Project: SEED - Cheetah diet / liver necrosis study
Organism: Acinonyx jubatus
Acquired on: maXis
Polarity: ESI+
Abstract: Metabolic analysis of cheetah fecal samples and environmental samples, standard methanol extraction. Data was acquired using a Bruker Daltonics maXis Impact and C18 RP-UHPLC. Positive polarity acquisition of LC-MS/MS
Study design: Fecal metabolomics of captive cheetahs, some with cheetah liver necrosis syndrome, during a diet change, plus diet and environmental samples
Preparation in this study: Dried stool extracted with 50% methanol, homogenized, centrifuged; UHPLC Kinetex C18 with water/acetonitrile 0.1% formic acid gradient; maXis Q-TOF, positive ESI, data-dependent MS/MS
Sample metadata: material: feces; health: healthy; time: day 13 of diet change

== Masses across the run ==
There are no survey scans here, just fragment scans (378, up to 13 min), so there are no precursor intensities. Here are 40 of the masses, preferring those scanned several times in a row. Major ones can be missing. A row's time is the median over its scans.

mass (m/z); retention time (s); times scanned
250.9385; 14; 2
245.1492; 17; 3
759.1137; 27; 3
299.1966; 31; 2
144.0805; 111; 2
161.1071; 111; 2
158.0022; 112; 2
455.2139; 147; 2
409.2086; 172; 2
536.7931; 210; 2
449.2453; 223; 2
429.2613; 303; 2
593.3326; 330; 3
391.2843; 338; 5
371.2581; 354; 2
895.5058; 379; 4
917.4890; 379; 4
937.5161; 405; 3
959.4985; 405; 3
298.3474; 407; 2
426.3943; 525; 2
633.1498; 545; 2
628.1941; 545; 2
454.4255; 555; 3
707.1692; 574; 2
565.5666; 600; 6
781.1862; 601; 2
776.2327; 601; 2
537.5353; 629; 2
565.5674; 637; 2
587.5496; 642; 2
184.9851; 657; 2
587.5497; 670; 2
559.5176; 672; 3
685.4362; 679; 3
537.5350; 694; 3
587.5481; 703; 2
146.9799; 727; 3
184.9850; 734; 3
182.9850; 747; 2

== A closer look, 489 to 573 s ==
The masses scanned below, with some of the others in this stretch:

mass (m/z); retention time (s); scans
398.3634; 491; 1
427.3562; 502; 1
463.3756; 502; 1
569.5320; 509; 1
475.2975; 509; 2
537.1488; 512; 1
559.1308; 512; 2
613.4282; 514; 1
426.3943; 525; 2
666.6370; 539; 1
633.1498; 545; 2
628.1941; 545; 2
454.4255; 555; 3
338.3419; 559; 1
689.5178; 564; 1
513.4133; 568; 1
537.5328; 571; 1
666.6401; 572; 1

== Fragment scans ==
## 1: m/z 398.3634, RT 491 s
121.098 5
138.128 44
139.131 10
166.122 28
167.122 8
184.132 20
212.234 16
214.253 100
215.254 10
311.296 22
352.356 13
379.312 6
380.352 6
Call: Ion C24H48NO3+, likely [M+H]+ of C24H47NO3; structure open. Estimated probability 0.80. Likely class: Fatty Acyls.
Peaks:
- m/z 138.128 C9H16N+
- m/z 166.122 C10H16NO+
- m/z 184.132 C10H18NO2+
- m/z 214.253 C14H32N+ loss of C10H16O3
- m/z 352.356 C23H46NO+ loss of CH2O2
- m/z 380.352 C24H46NO2+ loss of H2O
Ranked candidates for C24H47NO3 [M+H]+:
- CCCCCCCCCCCCCCNC(=O)CCCCCCCCC(=O)O (in silico) 0.20
- something else 0.80

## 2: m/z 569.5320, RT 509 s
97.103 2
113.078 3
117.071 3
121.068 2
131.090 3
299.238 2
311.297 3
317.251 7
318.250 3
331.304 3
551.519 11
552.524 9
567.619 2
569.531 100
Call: Tentative composition C39H69O2+. A better scan would help confirm this.

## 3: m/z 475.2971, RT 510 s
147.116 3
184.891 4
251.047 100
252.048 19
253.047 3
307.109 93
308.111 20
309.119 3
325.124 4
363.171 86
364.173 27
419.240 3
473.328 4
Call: Ion C28H44O4P+, likely [M+H]+ of C28H43O4P; structure open. Estimated probability 0.90. Likely class: Organic phosphoric acids and derivatives.
Peaks:
- m/z 251.047 C12H12O4P+
- m/z 307.109 C16H20O4P+ loss of C12H24
- m/z 363.171 C20H28O4P+ loss of C8H16

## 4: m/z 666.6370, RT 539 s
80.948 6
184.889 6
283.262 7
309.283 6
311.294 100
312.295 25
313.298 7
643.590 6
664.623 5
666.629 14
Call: Tentative composition C42H84NO4+. Estimated probability 0.64.
Peaks:
- m/z 283.262 C18H35O2+
- m/z 311.294 C20H39O2+

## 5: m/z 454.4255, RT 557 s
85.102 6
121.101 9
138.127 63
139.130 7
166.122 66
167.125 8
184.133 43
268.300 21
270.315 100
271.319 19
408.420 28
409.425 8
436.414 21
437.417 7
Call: Tentatively 10-(octadecylamino)-10-oxodecanoic acid, CCCCCCCCCCCCCCCCCCNC(=O)CCCCCCCCC(=O)O or a related isomer (C28H55NO3, [M+H]+). Estimated probability 0.69. Likely class: Fatty Acyls.
Peaks:
- m/z 85.102 C6H13+
- m/z 121.101 C9H13+
- m/z 138.127 C9H16N+
- m/z 166.122 C10H16NO+
- m/z 184.133 C10H18NO2+
- m/z 268.300 C18H38N+ loss of C10H18O3
- m/z 270.315 C18H40N+ loss of C10H16O3
- m/z 408.420 C27H54NO+ loss of CH2O2
- m/z 436.414 C28H54NO2+ loss of H2O

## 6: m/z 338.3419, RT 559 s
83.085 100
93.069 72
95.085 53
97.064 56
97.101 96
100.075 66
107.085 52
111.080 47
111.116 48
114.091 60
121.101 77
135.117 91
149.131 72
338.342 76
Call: Ion C22H44NO+, likely [M+H]+ of C22H43NO; structure open. Estimated probability 0.96. Likely class: Fatty Acyls.
Peaks:
- m/z 83.085 C6H11+
- m/z 93.069 C7H9+
- m/z 95.085 C7H11+
- m/z 97.064 C6H9O+
- m/z 97.101 C7H13+
- m/z 100.075 C5H10NO+
- m/z 107.085 C8H11+
- m/z 111.080 C7H11O+
- m/z 111.116 C8H15+
- m/z 114.091 C6H12NO+
- m/z 121.101 C9H13+
- m/z 135.117 C10H15+
- m/z 149.131 C11H17+
- m/z 338.342 C22H44NO+ precursor

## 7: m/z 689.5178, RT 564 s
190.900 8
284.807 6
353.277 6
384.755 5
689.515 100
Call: Likely inorganic or metal-containing ion. Estimated probability 0.65.

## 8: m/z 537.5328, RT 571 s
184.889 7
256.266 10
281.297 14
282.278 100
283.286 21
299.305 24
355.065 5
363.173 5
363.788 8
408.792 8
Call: Tentatively N-[2-(hexadecanoylamino)ethyl]hexadecanamide, CCCCCCCCCCCCCCCC(=O)NCCNC(=O)CCCCCCCCCCCCCCC or a related isomer (C34H68N2O2, [M+H]+). A better scan would help confirm this. Estimated probability 0.58.
Peaks:
- m/z 282.278 C18H36NO+
- m/z 299.305 C18H39N2O+

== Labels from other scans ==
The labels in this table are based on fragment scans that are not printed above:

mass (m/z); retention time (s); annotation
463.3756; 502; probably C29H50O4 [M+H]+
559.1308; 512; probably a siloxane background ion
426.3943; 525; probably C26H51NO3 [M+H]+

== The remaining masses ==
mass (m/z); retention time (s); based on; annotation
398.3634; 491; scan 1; probably C24H47NO3 [M+H]+
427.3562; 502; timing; probably [M+H-2H2O]+ of the molecule that gives 463.3756 (C29H50O4)
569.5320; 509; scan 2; tentatively C39H69O2+
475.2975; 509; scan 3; probably C28H43O4P [M+H]+
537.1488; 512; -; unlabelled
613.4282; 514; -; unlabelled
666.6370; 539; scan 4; tentatively C42H84NO4+
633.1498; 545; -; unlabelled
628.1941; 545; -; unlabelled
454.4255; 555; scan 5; tentatively 10-(octadecylamino)-10-oxodecanoic acid or an isomer, C28H55NO3 [M+H]+, usually a lab contaminant
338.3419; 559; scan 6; probably C22H43NO [M+H]+
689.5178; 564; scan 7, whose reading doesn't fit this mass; unlabelled
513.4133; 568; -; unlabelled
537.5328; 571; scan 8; tentatively N-[2-(hexadecanoylamino)ethyl]hexadecanamide or an isomer, C34H68N2O2 [M+H]+, usually a lab contaminant
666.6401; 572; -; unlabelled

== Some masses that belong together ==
- At 502 s, 2 masses probably come from one molecule, C29H50O4: 463.3756 [M+H]+ and 427.3562 [M+H-2H2O]+.